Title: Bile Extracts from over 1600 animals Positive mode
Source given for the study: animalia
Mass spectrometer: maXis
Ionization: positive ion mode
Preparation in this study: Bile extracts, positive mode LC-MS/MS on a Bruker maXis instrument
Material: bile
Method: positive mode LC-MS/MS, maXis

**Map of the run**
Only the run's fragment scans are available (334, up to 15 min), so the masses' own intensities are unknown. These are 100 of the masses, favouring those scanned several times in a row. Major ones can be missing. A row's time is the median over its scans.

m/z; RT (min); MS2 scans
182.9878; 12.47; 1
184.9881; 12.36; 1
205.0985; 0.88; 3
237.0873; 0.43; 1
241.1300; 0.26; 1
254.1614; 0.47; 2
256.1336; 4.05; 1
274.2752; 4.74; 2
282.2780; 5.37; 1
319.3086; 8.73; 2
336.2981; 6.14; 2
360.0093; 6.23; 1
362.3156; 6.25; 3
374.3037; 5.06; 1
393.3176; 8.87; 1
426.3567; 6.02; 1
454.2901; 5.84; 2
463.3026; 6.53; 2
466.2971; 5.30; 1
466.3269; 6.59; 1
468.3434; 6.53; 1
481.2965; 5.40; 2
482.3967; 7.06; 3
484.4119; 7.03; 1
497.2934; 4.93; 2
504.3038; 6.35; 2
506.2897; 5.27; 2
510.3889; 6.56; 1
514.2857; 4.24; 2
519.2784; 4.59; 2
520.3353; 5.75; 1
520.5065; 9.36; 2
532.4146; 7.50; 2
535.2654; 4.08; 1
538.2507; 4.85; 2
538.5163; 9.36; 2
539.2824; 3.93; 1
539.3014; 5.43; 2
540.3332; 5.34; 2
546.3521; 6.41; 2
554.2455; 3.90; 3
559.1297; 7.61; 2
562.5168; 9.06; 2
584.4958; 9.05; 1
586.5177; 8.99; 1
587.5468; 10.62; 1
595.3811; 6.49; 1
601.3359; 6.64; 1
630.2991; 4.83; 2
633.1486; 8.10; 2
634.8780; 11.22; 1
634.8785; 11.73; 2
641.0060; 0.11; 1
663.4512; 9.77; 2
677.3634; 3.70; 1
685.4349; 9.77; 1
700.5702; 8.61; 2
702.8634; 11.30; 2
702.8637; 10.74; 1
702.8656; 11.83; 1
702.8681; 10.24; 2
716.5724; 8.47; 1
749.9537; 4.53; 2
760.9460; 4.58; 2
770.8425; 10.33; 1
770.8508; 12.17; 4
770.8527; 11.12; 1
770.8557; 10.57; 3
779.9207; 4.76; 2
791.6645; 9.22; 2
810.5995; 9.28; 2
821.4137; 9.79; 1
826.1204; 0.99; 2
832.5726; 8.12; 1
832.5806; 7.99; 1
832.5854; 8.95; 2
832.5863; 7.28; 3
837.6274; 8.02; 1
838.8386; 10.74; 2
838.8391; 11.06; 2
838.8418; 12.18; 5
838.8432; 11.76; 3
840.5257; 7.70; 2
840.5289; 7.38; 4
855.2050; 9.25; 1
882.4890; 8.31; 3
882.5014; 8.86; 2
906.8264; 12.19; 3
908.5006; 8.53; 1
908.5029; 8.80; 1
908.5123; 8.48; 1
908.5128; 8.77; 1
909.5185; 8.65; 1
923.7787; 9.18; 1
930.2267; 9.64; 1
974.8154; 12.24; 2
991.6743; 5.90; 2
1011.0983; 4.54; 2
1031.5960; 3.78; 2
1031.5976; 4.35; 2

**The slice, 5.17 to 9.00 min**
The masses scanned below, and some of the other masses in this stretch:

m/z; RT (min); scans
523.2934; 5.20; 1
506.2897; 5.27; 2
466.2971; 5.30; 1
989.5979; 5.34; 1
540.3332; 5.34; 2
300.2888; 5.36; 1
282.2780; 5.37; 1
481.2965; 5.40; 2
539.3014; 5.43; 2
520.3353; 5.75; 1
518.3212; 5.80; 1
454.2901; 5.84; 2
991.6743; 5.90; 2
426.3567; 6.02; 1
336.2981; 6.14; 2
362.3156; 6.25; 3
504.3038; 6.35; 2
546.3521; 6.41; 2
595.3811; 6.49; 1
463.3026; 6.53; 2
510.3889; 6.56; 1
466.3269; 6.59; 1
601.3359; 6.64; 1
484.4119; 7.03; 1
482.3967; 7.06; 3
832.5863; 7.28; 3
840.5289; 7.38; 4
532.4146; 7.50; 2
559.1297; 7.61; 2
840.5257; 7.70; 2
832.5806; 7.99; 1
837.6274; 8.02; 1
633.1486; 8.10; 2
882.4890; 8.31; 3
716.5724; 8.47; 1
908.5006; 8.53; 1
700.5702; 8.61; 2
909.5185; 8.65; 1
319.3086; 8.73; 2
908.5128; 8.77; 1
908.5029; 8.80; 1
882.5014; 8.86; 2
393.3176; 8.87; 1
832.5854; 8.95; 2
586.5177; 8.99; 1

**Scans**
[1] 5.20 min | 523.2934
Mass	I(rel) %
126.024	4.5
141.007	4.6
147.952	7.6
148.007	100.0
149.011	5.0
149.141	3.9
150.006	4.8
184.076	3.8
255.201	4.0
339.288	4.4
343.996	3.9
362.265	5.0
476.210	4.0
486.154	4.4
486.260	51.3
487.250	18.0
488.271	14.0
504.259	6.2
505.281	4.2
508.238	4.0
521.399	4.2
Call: [M+Na]+ of C26H45NO6S; a weak lead is Taurochenodeoxycholic acid, CC(CCC(=O)NCCS(=O)(=O)O)C1CCC2C3C(O)CC4CC(O)CCC4(C)C3CCC12C or something close to it. What was isolated is the M+1 isotope of that ion. Confidence 0.68.

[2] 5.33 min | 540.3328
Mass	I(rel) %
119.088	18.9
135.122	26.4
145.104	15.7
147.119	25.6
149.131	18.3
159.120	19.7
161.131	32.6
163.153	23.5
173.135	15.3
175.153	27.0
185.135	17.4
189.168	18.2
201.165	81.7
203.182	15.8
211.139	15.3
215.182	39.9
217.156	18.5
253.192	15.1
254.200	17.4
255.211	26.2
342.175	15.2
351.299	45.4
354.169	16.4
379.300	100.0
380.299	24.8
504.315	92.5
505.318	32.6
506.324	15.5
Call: Best ion formula, uncertain: C29H50NO6S+. Confidence 0.61.
Annotated peaks:
  119.088 C6H15S+
  145.104 C8H17S+
  147.119 C8H19S+
  149.131 C11H17+
  159.120 C9H19S+
  161.131 C12H17+
  173.135 C10H21S+
  175.153 C10H23S+
  185.135 C11H21S+
  189.168 C11H25S+
  203.182 C12H27S+
  215.182 C13H27S+
  217.156 C15H21O+
  253.192 C19H25+
  342.175 C17H28NO4S+
  354.169 C18H28NO4S+
  504.315 C29H46NO4S+ (2 H2O lost)

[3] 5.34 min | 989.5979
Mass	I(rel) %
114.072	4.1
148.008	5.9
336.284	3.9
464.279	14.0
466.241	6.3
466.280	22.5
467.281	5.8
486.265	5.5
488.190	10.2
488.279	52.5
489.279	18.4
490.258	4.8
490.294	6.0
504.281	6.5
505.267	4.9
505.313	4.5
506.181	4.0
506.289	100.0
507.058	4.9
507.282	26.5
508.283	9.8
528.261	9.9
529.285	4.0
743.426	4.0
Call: Best ion formula, uncertain: C52H90N2NaO10S2+. Confidence 0.76.
Annotated peaks:
  148.008 C4H6NO3S+

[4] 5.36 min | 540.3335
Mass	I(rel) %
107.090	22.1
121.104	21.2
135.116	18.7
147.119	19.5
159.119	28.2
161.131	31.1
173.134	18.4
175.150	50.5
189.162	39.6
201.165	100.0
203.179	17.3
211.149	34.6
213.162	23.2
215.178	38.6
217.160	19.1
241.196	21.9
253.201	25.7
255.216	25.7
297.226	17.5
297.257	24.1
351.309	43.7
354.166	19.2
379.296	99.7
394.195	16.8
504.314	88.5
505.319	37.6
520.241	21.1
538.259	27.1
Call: Ion formula C29H50NO6S+; adduct and structure open. This scan alone may not settle the call. Confidence 0.91.
Annotated peaks:
  135.116 C10H15+
  147.119 C8H19S+
  159.119 C9H19S+
  161.131 C12H17+
  189.162 C14H21+
  203.179 C15H23+
  213.162 C16H21+
  215.178 C16H23+
  253.201 C16H29S+
  255.216 C16H31S+
  297.226 C18H33OS+
  351.309 C23H43S+
  379.296 C27H39O+
  504.314 C29H46NO4S+ (2 H2O lost)

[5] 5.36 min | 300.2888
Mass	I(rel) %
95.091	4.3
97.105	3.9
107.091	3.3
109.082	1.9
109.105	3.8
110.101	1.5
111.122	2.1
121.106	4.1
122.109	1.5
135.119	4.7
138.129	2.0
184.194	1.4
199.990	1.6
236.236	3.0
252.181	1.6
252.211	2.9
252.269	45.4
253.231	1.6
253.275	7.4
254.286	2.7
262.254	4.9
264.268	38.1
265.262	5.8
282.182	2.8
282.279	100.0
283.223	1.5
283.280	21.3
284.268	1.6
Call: C18H38NO2+; most likely C18H37NO2 as [M+H]+. No structure assigned. This scan alone may not settle the call. Confidence 0.82.
Annotated peaks:
  252.269 C17H34N+ (CH4O2 lost)
  264.268 C18H34N+ (2 H2O lost)
  282.279 C18H36NO+ (H2O lost)

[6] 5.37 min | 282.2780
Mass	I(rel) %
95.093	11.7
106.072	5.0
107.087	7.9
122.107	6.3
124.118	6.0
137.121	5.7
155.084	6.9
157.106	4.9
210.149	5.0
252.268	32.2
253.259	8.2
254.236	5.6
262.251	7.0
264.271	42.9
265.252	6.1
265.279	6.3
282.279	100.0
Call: Elutes with scan 5, and the two masses fit one molecule, C18H37NO2, as [M+H]+ there and [M+H-H2O]+ here. The ion is then C18H36NO+.
Annotated peaks:
  252.268 C17H34N+ (CH2O lost)
  264.271 C18H34N+ (H2O lost)
  265.252 C18H33O+ (NH3 lost)
  282.279 precursor

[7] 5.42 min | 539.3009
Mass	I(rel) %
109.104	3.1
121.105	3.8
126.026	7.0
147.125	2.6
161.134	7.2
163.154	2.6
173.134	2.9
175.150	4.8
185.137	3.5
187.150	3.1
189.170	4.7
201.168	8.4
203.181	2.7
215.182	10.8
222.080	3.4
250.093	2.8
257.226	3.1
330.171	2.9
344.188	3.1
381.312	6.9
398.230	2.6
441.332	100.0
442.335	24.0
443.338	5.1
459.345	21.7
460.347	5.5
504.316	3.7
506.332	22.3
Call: C27H48NaO7S+; most likely C27H48O7S as [M+Na]+. No structure assigned. Confidence 0.88. Likely class: Steroids and steroid derivatives.
Annotated peaks:
  161.134 C9H21S+
  201.168 C12H25S+
  215.182 C13H27S+
  441.332 C27H46NaO3+ (H2O4S lost)
  459.345 C27H48NaO4+ (SO3 lost)

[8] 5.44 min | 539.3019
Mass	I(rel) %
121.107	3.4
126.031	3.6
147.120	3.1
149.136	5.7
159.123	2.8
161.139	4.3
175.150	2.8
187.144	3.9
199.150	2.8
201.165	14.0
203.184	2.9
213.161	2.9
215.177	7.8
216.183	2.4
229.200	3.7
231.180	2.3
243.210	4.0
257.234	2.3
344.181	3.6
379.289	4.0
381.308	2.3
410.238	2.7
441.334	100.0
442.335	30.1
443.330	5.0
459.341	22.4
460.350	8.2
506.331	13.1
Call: C27H48NaO7S+; most likely C27H48O7S as [M+Na]+. No structure assigned. Confidence 0.86.
Annotated peaks:
  441.334 C27H46NaO3+ (H2O4S lost)
  459.341 C27H48NaO4+ (SO3 lost)

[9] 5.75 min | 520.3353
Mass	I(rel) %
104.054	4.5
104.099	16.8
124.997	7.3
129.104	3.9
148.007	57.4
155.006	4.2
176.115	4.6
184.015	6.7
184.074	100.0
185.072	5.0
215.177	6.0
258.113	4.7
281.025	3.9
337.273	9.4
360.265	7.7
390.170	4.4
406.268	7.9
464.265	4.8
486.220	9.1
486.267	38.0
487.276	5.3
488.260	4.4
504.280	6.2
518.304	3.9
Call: A weak lead: LPC 18:2, C26H50NO7P, [M+H]+. This scan alone may not settle the call. Confidence 0.61.
Annotated peaks:
  184.015 C7H7NO3P+
  215.177 C16H23+
  258.113 C15H16NO3+
  337.273 C21H37O3+
  360.265 C19H39NO3P+
  406.268 C20H41NO5P+

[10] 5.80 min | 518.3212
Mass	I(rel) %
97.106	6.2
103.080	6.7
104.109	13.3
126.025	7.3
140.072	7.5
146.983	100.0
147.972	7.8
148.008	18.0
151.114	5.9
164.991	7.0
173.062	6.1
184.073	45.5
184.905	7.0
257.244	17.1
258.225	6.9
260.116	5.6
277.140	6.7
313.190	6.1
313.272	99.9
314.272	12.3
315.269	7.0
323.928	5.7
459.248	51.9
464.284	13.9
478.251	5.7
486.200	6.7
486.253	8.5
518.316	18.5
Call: A weak lead: LPC 16:0, C24H50NO7P, [M+Na]+. Confidence 0.54.
Annotated peaks:
  104.109 C5H14NO+
  257.244 C16H33O2+
  313.190 C15H31NaO3P+
  313.272 C19H37O3+
  315.269 C22H35O+
  459.248 C21H41NaO7P+ (C3H9N lost)
  518.316 precursor

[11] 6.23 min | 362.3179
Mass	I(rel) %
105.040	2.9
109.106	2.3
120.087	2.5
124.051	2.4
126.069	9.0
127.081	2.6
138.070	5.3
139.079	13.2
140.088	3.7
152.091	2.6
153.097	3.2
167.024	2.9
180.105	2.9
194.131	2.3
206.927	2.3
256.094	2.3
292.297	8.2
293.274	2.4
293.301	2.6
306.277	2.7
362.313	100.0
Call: Best ion formula, uncertain: C20H41N3NaO+. Another ion of the same compound would help confirm this.

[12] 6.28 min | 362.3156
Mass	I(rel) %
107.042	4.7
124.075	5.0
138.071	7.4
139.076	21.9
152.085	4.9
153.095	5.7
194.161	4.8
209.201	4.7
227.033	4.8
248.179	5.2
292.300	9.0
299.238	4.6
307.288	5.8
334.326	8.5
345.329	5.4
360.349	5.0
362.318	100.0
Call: Best ion formula, uncertain: C20H41N3NaO+. Another ion of the same compound would help confirm this.

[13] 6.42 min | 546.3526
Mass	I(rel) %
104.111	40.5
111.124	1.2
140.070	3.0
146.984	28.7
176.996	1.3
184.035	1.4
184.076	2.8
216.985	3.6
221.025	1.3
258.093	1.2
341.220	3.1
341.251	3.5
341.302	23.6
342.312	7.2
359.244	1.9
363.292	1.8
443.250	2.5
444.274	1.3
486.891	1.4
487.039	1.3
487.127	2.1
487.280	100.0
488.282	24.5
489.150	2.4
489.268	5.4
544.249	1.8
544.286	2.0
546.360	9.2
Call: A weak lead: LPC 18:0, C26H54NO7P, [M+Na]+. Confidence 0.53.
Annotated peaks:
  146.984 C4H4O4P+
  341.302 C21H41O3+
  487.280 C23H45NaO7P+ (C3H9N lost)

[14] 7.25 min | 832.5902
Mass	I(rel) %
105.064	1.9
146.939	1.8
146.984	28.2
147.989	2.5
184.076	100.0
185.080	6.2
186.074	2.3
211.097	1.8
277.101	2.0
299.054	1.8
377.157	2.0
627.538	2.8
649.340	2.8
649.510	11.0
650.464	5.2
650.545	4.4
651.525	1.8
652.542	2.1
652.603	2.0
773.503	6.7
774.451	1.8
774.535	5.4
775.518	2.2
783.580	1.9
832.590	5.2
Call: Best ion formula, uncertain: C46H84NNaO8P+. Confidence 0.61.
Annotated peaks:
  146.984 C4H4O4P+
  184.076 C12H10NO+
  773.503 C43H75NaO8P+ (C3H9N lost)
  832.590 precursor

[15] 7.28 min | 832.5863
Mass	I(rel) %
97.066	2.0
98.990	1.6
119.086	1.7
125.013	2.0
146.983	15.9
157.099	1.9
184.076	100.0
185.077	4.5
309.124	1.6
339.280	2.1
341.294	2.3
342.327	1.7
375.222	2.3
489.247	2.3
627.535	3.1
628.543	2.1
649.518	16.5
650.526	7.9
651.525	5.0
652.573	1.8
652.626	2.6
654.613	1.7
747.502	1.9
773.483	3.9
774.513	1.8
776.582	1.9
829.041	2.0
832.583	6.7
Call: Best ion formula, uncertain: C46H84NNaO8P+. Confidence 0.61.
Annotated peaks:
  184.076 C12H10NO+
  832.583 precursor

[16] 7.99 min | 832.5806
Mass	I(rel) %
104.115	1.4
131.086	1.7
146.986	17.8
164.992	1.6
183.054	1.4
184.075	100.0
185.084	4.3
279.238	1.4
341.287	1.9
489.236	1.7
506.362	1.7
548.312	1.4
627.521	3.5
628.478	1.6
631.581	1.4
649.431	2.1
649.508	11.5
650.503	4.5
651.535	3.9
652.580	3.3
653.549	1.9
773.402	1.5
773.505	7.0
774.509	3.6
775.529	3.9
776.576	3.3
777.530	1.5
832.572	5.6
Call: Best ion formula, uncertain: C46H84NNaO8P+. Confidence 0.61.
Annotated peaks:
  773.505 C43H75NaO8P+ (C3H9N lost)
  832.572 precursor

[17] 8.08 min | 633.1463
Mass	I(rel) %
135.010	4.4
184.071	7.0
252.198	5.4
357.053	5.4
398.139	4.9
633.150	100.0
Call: Reads as siloxane background ion. This scan alone may not settle the call. Confidence 0.93.

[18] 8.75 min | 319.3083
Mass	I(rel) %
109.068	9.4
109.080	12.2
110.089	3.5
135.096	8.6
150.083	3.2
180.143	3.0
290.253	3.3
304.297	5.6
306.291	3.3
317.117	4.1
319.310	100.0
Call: Best ion formula, uncertain: C21H39N2+. This scan alone may not settle the call.

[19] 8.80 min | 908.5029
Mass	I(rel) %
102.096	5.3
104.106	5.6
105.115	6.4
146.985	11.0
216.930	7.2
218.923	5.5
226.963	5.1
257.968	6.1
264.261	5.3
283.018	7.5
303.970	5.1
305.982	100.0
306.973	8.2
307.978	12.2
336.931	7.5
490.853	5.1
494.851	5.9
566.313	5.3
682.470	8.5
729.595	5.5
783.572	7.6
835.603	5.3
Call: Small ions: 105.115 C3H13N4+, 104.106 C5H14NO+. No confident formula. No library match.

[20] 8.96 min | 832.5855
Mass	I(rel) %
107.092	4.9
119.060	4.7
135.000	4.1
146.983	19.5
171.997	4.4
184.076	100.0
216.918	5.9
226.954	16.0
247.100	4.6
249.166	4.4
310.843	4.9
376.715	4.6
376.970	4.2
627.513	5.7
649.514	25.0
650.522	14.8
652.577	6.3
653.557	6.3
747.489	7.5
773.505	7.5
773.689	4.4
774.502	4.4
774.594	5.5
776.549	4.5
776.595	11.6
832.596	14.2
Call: C48H83NO8P+; most likely C48H82NO8P as [M+H]+. No structure assigned. Confidence 0.84.
Annotated peaks:
  146.983 C4H4O4P+
  184.076 C12H10NO+
  249.166 C12H25O5+
  747.489 C43H72O8P+ (C5H11N lost)
  773.505 C45H74O8P+ (C3H9N lost)
  774.502 C44H73NO8P+ (C4H10 lost)
  776.549 C45H79NO7P+ (C3H4O lost)

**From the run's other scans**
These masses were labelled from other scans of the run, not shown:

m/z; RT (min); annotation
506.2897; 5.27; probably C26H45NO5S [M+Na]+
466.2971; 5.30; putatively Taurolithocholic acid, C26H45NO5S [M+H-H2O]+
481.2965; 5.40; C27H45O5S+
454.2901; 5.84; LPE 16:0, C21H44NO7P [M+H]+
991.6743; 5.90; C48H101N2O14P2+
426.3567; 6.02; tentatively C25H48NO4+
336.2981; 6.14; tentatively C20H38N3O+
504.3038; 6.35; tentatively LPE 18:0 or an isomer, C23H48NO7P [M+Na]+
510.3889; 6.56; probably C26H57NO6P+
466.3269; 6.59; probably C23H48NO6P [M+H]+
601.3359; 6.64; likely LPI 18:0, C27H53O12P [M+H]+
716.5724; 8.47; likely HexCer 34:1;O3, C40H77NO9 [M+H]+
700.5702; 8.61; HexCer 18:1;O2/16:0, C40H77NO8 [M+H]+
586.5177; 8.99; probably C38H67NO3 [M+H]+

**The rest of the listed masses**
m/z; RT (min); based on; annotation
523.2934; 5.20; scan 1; perhaps an isotope peak of C26H45NNaO6S+
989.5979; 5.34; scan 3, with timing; probably [2M+Na]+ of the molecule that gives 466.2971 (putatively Taurolithocholic acid)
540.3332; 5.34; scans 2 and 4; tentatively C29H50NO6S+
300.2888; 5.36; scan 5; probably C18H37NO2 [M+H]+
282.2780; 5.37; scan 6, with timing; probably [M+H-H2O]+ of the molecule that gives 300.2888 (C18H37NO2)
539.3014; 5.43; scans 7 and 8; probably C27H48O7S [M+Na]+
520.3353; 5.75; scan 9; tentatively LPC 18:2, C26H50NO7P [M+H]+
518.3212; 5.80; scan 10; tentatively LPC 16:0, C24H50NO7P [M+Na]+
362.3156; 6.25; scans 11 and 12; tentatively C20H41N3NaO+
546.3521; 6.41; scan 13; tentatively LPC 18:0, C26H54NO7P [M+Na]+
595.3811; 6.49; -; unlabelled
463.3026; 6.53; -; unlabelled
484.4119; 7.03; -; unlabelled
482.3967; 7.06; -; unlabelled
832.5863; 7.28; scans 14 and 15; tentatively C46H84NNaO8P+
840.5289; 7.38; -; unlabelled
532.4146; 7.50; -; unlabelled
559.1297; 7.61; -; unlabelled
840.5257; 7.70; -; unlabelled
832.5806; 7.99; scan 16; tentatively C46H84NNaO8P+
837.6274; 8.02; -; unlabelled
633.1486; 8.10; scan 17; probably a siloxane background ion
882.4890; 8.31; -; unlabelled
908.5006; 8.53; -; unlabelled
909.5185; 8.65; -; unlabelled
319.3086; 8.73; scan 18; tentatively C21H39N2+
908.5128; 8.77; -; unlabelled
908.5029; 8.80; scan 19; unlabelled
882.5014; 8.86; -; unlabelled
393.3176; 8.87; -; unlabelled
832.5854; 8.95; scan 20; probably C48H82NO8P [M+H]+

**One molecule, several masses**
- At 5.30 min, 2 masses probably come from one molecule, putatively Taurolithocholic acid (C26H45NO5S): 466.2971 [M+H-H2O]+ and 989.5979 [2M+Na]+.
- At 5.36 min, 2 masses probably come from one molecule, C18H37NO2: 300.2888 [M+H]+ and 282.2780 [M+H-H2O]+.